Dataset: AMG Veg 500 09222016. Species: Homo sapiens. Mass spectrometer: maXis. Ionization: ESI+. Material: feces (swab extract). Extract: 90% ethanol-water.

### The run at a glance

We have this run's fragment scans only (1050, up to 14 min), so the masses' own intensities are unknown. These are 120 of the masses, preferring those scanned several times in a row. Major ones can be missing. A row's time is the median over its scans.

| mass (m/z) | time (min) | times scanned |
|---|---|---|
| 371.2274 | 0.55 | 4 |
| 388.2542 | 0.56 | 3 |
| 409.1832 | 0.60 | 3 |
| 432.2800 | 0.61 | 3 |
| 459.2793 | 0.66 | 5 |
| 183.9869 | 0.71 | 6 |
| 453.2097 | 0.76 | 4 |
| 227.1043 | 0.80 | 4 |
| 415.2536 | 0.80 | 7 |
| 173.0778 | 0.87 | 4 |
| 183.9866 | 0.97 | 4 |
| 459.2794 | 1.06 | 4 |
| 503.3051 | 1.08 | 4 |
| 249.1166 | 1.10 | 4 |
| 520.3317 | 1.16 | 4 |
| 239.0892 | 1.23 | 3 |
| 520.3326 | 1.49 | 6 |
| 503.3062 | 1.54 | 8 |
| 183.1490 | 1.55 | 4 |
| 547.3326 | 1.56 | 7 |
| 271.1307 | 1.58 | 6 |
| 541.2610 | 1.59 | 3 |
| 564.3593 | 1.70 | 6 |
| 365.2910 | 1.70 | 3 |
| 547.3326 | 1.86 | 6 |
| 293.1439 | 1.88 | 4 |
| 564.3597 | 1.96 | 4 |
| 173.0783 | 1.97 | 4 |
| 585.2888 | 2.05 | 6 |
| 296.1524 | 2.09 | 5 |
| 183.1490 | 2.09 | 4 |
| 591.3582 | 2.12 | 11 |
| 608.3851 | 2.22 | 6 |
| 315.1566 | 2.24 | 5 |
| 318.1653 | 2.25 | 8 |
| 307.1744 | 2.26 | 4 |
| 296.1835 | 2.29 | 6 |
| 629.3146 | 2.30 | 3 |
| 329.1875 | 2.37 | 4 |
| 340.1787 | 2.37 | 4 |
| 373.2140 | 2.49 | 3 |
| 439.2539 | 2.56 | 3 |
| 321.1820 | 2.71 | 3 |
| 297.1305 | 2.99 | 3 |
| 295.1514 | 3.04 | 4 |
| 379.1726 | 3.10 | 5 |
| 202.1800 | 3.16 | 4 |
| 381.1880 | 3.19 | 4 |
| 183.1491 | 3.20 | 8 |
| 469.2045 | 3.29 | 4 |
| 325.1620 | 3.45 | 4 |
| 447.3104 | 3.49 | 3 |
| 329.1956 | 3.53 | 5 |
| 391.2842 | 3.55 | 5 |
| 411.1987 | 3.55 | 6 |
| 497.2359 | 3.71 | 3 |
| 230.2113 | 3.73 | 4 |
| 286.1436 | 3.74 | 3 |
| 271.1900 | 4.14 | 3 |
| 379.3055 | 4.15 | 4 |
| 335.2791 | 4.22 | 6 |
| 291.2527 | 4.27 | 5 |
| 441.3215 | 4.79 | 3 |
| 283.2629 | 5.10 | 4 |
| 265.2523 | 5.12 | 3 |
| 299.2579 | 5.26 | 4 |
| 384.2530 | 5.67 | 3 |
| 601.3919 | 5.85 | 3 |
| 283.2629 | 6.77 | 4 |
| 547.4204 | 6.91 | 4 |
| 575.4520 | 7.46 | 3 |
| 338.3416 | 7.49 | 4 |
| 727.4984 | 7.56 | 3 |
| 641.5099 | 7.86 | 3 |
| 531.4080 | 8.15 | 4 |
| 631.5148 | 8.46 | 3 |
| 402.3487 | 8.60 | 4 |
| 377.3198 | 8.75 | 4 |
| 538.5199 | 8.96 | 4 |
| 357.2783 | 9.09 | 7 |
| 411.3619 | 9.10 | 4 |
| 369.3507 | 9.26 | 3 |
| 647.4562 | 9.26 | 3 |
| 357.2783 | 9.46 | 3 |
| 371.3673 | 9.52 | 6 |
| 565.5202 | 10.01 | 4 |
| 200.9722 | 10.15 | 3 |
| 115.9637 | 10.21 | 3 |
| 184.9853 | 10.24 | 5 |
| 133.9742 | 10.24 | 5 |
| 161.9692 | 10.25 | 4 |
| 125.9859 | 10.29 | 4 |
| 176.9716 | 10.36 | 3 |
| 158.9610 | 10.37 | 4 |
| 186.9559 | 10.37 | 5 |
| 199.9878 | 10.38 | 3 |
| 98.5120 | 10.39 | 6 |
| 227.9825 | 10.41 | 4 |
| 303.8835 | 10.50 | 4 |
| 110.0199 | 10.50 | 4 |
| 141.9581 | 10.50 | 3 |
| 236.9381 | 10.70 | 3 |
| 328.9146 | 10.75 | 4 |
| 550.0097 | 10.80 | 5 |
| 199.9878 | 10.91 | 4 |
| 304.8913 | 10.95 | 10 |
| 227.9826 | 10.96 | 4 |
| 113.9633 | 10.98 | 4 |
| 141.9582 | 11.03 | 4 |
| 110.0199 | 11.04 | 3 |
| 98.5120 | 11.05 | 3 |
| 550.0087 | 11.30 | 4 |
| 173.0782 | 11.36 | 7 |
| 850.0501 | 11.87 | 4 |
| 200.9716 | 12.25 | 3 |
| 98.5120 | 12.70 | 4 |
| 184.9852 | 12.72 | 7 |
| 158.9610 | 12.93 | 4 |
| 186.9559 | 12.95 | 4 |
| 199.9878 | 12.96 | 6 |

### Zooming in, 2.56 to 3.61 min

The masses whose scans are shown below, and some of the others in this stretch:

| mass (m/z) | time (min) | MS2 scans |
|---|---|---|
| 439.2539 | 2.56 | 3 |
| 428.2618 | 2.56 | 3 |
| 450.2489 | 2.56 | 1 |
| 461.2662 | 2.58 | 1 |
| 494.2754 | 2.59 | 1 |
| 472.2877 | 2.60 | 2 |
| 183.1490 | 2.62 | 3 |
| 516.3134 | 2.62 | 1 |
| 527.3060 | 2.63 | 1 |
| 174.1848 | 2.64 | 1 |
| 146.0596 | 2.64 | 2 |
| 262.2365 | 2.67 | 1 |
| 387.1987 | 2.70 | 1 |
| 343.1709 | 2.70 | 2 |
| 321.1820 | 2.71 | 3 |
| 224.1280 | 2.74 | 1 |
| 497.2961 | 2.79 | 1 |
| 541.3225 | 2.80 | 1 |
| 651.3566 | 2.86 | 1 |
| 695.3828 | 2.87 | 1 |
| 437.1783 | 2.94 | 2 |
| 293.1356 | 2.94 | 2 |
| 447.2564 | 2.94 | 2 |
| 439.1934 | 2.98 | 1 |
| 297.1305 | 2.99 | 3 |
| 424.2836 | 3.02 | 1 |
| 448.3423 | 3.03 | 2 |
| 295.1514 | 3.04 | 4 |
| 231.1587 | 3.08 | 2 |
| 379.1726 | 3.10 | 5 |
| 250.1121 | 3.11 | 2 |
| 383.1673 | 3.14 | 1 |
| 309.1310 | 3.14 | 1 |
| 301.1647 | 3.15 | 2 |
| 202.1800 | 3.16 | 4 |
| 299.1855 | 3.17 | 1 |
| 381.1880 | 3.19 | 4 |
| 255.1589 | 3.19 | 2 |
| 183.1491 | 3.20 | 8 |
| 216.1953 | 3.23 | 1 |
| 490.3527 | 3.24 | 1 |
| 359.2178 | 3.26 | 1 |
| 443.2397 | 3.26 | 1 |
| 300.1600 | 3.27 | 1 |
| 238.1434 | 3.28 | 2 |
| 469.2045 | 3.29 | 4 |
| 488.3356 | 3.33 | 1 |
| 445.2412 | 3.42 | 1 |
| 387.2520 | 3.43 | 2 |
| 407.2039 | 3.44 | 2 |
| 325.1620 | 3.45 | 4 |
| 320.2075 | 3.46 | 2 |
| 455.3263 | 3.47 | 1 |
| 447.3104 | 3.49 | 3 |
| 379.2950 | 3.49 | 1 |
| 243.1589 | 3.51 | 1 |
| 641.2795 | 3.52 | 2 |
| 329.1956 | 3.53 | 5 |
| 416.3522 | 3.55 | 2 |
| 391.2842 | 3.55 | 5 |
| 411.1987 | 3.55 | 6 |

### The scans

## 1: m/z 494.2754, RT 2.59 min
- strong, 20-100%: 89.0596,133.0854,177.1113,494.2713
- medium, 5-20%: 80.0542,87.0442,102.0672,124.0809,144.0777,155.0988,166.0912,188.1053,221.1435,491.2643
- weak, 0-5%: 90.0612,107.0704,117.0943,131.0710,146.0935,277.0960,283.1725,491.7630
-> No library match. No confident formula. Small ions: 133.0854 C6H13O3+, 107.0704 C4H11O3+, 89.0596 C4H9O2+, 87.0442 C4H7O2+.

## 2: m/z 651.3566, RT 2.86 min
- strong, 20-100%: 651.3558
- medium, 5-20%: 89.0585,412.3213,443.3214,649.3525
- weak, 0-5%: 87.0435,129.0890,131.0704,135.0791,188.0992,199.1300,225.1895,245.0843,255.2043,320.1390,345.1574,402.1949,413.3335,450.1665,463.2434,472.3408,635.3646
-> Ion formula C29H56NaO14+; adduct and structure open. This ion alone may not settle the call.

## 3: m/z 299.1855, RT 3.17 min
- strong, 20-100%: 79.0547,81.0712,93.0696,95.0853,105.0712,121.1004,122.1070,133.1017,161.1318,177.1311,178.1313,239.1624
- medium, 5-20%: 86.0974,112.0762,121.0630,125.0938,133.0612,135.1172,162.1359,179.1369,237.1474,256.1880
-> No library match. No confident formula. Small ions: 161.1318 C12H17+, 121.1004 C9H13+, 95.0853 C7H11+, 93.0696 C7H9+, 79.0547 C6H7+.

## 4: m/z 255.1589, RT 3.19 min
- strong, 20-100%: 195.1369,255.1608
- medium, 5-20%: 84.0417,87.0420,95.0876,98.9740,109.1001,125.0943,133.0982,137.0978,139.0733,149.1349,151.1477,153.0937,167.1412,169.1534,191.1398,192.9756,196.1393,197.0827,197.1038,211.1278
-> Tentative composition C14H23O4+. This scan alone may not settle the call. (p = 0.71).
Peak formulas, by exact mass: 109.1001 = C8H13+ (C6H10O4 lost) | 151.1477 = C11H19+ (C3H4O4 lost) | 195.1369 = C12H19O2+ (C2H4O2 lost) | 255.1608 = C14H23O4+ (precursor)

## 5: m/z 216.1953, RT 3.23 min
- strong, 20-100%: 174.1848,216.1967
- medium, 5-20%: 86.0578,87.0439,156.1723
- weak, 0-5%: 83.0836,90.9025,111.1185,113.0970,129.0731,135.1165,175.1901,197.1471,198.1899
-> Ion C12H26NO2+, likely [M+H]+ of C12H25NO2; structure open. This scan alone may not settle the call. (p = 0.80).
Peak formulas, by exact mass: 87.0439 = C4H7O2+ (C8H19N lost) | 174.1848 = C10H24NO+ (C2H2O lost) | 216.1967 = C12H26NO2+ (precursor)

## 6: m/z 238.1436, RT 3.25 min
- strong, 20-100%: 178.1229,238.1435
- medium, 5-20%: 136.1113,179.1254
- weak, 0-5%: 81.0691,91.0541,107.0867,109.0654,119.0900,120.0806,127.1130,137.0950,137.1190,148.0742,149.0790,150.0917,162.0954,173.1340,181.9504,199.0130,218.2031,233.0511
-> Ion C13H20NO3+, likely [M+H]+ of C13H19NO3; structure open. This scan alone may not settle the call. (p = 0.83).
Peak formulas, by exact mass: 136.1113 = C9H14N+ (C4H6O3 lost) | 178.1229 = C11H16NO+ (C2H4O2 lost) | 238.1435 = C13H20NO3+ (precursor)

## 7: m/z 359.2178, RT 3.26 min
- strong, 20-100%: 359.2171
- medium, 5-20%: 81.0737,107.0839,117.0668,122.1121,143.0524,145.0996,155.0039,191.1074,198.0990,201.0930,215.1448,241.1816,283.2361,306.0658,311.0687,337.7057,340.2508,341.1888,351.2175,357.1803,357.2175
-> Tentative composition C20H32NaO4+. This scan alone may not settle the call.

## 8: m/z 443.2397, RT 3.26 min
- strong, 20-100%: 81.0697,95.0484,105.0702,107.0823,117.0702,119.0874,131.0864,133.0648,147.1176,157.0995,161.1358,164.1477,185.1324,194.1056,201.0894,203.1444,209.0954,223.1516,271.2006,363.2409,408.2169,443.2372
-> Tentative composition C24H36NaO6+.

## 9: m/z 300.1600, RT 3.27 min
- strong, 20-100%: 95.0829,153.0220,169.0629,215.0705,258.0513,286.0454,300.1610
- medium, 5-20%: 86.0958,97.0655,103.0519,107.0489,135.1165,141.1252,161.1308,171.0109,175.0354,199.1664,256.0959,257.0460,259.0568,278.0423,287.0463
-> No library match. No confident formula. Small ions: 135.1165 C10H15+, 107.0489 C7H7O+, 86.0958 C5H12N+.

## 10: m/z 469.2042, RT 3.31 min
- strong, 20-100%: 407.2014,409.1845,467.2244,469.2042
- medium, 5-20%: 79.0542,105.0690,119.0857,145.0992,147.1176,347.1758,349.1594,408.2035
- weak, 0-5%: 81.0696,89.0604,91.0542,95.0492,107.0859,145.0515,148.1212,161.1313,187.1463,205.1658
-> Tentative composition C21H34NaO10+. This ion alone may not settle the call.

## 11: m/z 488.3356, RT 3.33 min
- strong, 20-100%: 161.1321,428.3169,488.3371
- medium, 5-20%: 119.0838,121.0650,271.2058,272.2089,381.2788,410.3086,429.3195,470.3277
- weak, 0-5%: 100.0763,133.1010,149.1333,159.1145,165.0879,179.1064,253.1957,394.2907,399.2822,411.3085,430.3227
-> Ion formula C29H46NO5+; adduct and structure open.

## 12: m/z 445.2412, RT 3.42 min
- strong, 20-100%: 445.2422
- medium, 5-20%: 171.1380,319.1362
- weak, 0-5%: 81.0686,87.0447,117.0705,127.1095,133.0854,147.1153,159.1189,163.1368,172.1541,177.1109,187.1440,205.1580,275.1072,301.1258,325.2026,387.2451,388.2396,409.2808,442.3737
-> Ion formula C20H38NaO9+; adduct and structure open. This scan alone may not settle the call.

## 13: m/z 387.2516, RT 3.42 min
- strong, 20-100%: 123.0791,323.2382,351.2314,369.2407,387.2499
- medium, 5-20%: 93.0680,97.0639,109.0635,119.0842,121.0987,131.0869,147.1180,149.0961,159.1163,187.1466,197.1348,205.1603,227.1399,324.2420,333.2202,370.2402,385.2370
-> Ion formula C24H35O4+; adduct and structure open. This scan alone may not settle the call. (p = 0.92).
Peak formulas, by exact mass: 97.0639 = C6H9O+ | 119.0842 = C9H11+ | 149.0961 = C10H13O+ | 159.1163 = C12H15+ | 333.2202 = C24H29O+ (3 H2O lost) | 351.2314 = C24H31O2+ (2 H2O lost) | 369.2407 = C24H33O3+ (H2O lost) | 387.2499 = C24H35O4+ (precursor)
Candidates for C24H34O4 [M+H]+, with the chance of each: Bufalin, CC12CCC(O)CC1CCC1C2CCC2(C)C(c3ccc(=O)oc3)CCC12O, p=22% | other, p=78%

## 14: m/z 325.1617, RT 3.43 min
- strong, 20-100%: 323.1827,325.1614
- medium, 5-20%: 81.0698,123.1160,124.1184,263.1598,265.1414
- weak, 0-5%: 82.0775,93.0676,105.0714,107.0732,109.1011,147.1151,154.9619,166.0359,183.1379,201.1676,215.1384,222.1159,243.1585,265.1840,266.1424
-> Tentative composition C15H26NaO6+. This scan alone may not settle the call.

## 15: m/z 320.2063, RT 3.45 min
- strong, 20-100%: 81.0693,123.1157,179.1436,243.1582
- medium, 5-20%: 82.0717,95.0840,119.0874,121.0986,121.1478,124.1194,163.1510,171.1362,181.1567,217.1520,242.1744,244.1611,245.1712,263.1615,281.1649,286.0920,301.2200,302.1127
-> Ion C15H30NO6+, likely [M+NH4]+ of C15H26O6; structure open. This scan alone may not settle the call. (p = 0.92).
Peak formulas, by exact mass: 81.0693 = C6H9+ | 123.1157 = C9H15+ (C6H15NO6 lost) | 242.1744 = C13H24NO3+ (C2H6O3 lost) | 243.1582 = C13H23O4+ (C2H7NO2 lost)

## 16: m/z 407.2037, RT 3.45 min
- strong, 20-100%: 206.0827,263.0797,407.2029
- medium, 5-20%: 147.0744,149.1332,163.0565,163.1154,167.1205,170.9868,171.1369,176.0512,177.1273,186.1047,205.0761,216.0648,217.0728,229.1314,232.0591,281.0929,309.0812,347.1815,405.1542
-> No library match. No confident formula. Precursor loses C2H4O2 to 347.1815.

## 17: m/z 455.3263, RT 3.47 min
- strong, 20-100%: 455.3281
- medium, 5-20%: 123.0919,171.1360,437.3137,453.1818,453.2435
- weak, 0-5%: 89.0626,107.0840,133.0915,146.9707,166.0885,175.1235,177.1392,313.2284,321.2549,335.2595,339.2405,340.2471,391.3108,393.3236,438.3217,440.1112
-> Tentative composition C28H43N2O3+.

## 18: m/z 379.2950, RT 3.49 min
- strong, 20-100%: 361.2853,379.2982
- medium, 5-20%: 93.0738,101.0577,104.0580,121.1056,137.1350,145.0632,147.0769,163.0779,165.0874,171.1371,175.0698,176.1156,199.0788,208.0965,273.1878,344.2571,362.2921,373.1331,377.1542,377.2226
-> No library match. Ranked ion formulas (unconfirmed): C22H39N2O3+ 0.91. If right, neutral C22H38N2O3, [M+H]+. If C22H39N2O3+: assigned ions: 361.2853 C22H37N2O2+, 344.2571 C22H34NO2+, 208.0965 C11H14NO3+, 171.1371 C10H19O2+, 147.0769 C5H11N2O3+. Precursor loses H2O + NH3 to 344.2571.

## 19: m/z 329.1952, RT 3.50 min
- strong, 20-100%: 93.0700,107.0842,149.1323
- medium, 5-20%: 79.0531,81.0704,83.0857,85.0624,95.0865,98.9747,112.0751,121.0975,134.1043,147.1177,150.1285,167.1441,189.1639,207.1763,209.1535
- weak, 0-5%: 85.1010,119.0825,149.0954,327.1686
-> Ion C17H29O6+, likely [M+H]+ of C17H28O6; structure open. This scan alone may not settle the call. (p = 0.88).
Peak formulas, by exact mass: 79.0531 = C6H7+ | 81.0704 = C6H9+ | 83.0857 = C6H11+ | 85.1010 = C6H13+ | 93.0700 = C7H9+ | 149.0954 = C10H13O+ (C7H16O5 lost) | 149.1323 = C11H17+ (C6H12O6 lost) | 189.1639 = C14H21+ (C3H8O6 lost) | 209.1535 = C13H21O2+ (C4H8O4 lost)

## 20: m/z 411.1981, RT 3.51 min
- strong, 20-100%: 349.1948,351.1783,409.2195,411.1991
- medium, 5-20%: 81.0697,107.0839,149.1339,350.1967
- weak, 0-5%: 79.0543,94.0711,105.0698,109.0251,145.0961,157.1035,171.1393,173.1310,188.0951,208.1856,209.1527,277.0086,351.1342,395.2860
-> Ion formula C19H32NaO8+; adduct and structure open. This scan alone may not settle the call.

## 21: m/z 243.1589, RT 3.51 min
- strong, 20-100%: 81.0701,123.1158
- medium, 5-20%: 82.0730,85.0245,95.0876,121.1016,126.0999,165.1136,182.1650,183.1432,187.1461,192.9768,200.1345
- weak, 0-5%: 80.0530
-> Ion formula C13H23O4+; adduct and structure open. This scan alone may not settle the call. (p = 0.98).
Peak formulas, by exact mass: 81.0701 = C6H9+ (C7H14O4 lost) | 121.1016 = C9H13+ (C4H10O4 lost) | 123.1158 = C9H15+ (C4H8O4 lost)

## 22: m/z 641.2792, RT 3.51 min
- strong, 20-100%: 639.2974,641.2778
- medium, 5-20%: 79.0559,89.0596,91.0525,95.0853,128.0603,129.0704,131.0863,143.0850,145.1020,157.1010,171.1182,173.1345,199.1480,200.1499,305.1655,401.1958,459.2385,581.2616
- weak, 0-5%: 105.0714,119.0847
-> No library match. No confident formula. Small ions: 157.1010 C12H13+, 143.0850 C11H11+, 119.0847 C9H11+, 95.0853 C7H11+, 89.0596 C4H9O2+.

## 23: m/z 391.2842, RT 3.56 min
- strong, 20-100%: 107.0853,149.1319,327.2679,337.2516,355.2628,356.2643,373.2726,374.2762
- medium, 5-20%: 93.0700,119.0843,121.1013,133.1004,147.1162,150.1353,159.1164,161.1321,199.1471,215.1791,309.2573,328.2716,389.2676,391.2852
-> Ion C24H39O4+, likely [M+H]+ of C24H38O4; structure open. (p = 0.96). Class: Steroids and steroid derivatives.
Peak formulas, by exact mass: 93.0700 = C7H9+ | 107.0853 = C8H11+ | 119.0843 = C9H11+ | 121.1013 = C9H13+ | 133.1004 = C10H13+ | 147.1162 = C11H15+ | 149.1319 = C11H17+ | 159.1164 = C12H15+ | 161.1321 = C12H17+ | 199.1471 = C15H19+ (C9H20O4 lost) | 215.1791 = C16H23+ (C8H16O4 lost) | 309.2573 = C23H33+ | 327.2679 = C23H35O+ (CH2O2 + H2O lost) | 337.2516 = C24H33O+ (3 H2O lost) | 355.2628 = C24H35O2+ (2 H2O lost) | 373.2726 = C24H37O3+ (H2O lost) | 391.2852 = C24H39O4+ (precursor)
Candidates for C24H38O4 [M+H]+, with the chance of each: 12-Ketolithocholic acid, CC(CCC(=O)O)C1CCC2C3CCC4CC(O)CCC4(C)C3CC(=O)C12C, p=21% | 3beta-Hydroxy-11-oxo-5beta-cholan-24-oic Acid, CC(CCC(=O)O)C1CCC2C3CCC4CC(O)CCC4(C)C3C(=O)CC12C, p=6% | 3a,7k-chenodeoxy-cholic-acid, CC(CCC(=O)O)C1CCC2C3C(=O)CC4CC(O)CCC4(C)C3CCC12C, p=6% | 7beta-Hydroxy-12-oxo-5beta-cholan-24-oic Acid, CC(CCC(=O)O)C1CCC2C3C(O)CC4CCCCC4(C)C3CC(=O)C12C, p=3% | other, p=64%

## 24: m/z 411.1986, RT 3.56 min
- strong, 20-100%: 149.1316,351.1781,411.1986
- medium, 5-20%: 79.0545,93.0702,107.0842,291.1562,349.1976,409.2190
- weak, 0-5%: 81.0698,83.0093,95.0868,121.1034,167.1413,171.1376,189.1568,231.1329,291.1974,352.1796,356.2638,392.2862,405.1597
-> Ion C19H32NaO8+, likely [M+Na]+ of C19H32O8; structure open. (p = 0.95).
Peak formulas, by exact mass: 79.0545 = C6H7+ | 81.0698 = C6H9+ | 83.0093 = C2H4NaO2+ | 93.0702 = C7H9+ | 149.1316 = C11H17+ | 171.1376 = C10H19O2+ | 291.1562 = C15H24NaO4+ (C4H8O4 lost) | 349.1976 = C18H30NaO5+ (CH2O3 lost) | 351.1781 = C17H28NaO6+ (C2H4O2 lost) | 411.1986 = C19H32NaO8+ (precursor)

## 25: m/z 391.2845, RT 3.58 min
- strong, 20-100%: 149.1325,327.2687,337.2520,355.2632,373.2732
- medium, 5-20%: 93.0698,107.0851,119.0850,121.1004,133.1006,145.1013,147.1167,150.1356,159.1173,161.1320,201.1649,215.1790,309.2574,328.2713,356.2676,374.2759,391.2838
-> Ion C24H39O4+, likely [M+H]+ of C24H38O4; structure open. (p = 0.96).
Peak formulas, by exact mass: 93.0698 = C7H9+ | 107.0851 = C8H11+ | 119.0850 = C9H11+ | 121.1004 = C9H13+ | 133.1006 = C10H13+ | 145.1013 = C11H13+ | 147.1167 = C11H15+ | 149.1325 = C11H17+ | 159.1173 = C12H15+ | 161.1320 = C12H17+ | 215.1790 = C16H23+ (C8H16O4 lost) | 309.2574 = C23H33+ | 327.2687 = C23H35O+ (CH2O2 + H2O lost) | 337.2520 = C24H33O+ (3 H2O lost) | 355.2632 = C24H35O2+ (2 H2O lost) | 373.2732 = C24H37O3+ (H2O lost) | 391.2838 = C24H39O4+ (precursor)
Candidates for C24H38O4 [M+H]+, with the chance of each: 12-Ketolithocholic acid, CC(CCC(=O)O)C1CCC2C3CCC4CC(O)CCC4(C)C3CC(=O)C12C, p=21% | 3beta-Hydroxy-11-oxo-5beta-cholan-24-oic Acid, CC(CCC(=O)O)C1CCC2C3CCC4CC(O)CCC4(C)C3C(=O)CC12C, p=6% | 3a,7k-chenodeoxy-cholic-acid, CC(CCC(=O)O)C1CCC2C3C(=O)CC4CC(O)CCC4(C)C3CCC12C, p=6% | 7beta-Hydroxy-12-oxo-5beta-cholan-24-oic Acid, CC(CCC(=O)O)C1CCC2C3C(O)CC4CCCCC4(C)C3CC(=O)C12C, p=3% | other, p=64%

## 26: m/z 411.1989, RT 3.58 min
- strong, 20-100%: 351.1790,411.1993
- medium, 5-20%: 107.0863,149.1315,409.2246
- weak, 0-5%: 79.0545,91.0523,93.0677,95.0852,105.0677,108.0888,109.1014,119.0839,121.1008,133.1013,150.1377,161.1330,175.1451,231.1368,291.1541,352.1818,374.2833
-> Ion C19H32NaO8+, likely [M+Na]+ of C19H32O8; structure open. (p = 0.94).
Peak formulas, by exact mass: 79.0545 = C6H7+ | 95.0852 = C7H11+ | 109.1014 = C8H13+ | 121.1008 = C9H13+ | 133.1013 = C10H13+ | 149.1315 = C11H17+ | 161.1330 = C12H17+ | 351.1790 = C19H27O6+ | 411.1993 = C19H32NaO8+ (precursor)

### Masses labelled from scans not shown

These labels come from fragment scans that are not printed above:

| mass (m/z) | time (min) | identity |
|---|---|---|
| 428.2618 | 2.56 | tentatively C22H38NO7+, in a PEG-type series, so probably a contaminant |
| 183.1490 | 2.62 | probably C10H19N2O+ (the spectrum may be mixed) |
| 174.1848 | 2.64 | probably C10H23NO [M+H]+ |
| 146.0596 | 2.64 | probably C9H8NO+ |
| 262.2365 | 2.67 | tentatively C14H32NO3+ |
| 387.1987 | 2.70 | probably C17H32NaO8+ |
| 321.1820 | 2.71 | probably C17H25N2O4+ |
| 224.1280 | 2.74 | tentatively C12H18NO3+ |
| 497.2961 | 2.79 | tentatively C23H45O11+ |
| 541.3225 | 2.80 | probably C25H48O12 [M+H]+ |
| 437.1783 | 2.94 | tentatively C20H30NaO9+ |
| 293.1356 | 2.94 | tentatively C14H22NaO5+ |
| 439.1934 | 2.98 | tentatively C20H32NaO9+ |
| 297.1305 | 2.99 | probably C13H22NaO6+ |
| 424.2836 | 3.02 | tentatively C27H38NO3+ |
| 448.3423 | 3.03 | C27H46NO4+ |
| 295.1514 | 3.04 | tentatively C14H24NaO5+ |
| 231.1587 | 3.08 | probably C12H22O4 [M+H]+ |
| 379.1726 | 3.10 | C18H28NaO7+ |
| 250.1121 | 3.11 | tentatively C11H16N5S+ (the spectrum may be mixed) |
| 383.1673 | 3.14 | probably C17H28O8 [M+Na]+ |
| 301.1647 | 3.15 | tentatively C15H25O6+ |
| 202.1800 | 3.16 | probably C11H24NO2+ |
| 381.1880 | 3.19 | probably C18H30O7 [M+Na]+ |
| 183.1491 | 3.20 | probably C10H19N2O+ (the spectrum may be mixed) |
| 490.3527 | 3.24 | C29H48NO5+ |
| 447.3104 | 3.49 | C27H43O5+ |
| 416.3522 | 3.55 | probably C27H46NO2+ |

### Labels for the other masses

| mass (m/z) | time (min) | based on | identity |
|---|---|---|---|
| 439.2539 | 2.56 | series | likely a PEG-type polymer or detergent, in a series with steps of C2H4O |
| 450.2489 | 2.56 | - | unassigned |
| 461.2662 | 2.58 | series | likely a PEG-type polymer or detergent, in a series with steps of C2H4O |
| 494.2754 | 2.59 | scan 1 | unassigned |
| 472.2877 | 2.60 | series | likely a PEG-type polymer or detergent, in a series with steps of C2H4O |
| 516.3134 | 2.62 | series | likely a PEG-type polymer or detergent, in a series with steps of C2H4O |
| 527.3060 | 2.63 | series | likely a PEG-type polymer or detergent, in a series with steps of C2H4O |
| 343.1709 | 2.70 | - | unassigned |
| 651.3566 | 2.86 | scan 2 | probably C29H56NaO14+ |
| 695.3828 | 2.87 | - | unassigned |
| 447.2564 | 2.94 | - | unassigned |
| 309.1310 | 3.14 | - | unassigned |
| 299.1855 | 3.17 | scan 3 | unassigned |
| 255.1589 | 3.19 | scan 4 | tentatively C14H23O4+ |
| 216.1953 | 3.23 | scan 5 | probably C12H25NO2 [M+H]+ |
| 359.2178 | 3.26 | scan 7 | tentatively C20H32NaO4+ |
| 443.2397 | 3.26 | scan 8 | tentatively C24H36NaO6+ |
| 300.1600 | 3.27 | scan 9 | unassigned |
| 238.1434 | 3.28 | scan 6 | probably C13H19NO3 [M+H]+ |
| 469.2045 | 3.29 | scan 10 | tentatively C21H34NaO10+ |
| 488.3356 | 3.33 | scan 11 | probably C29H46NO5+ |
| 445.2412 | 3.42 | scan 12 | probably C20H38NaO9+ |
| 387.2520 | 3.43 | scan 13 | probably C24H35O4+ |
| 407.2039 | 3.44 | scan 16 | unassigned |
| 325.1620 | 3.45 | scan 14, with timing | probably [M+Na]+ of the molecule that gives 320.2075 (C15H26O6) |
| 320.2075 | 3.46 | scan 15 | probably C15H26O6 [M+NH4]+ |
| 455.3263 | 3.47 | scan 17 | tentatively C28H43N2O3+ |
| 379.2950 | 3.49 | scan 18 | unassigned |
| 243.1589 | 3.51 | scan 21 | probably C13H23O4+ |
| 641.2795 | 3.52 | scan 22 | unassigned |
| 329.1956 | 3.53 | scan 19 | probably C17H28O6 [M+H]+ |
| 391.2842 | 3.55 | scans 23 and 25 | probably C24H38O4 [M+H]+ |
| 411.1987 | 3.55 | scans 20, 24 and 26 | probably C19H32O8 [M+Na]+ |

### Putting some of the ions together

- At 3.46 min, 2 masses probably come from one molecule, C15H26O6: 320.2075 [M+NH4]+ and 325.1620 [M+Na]+.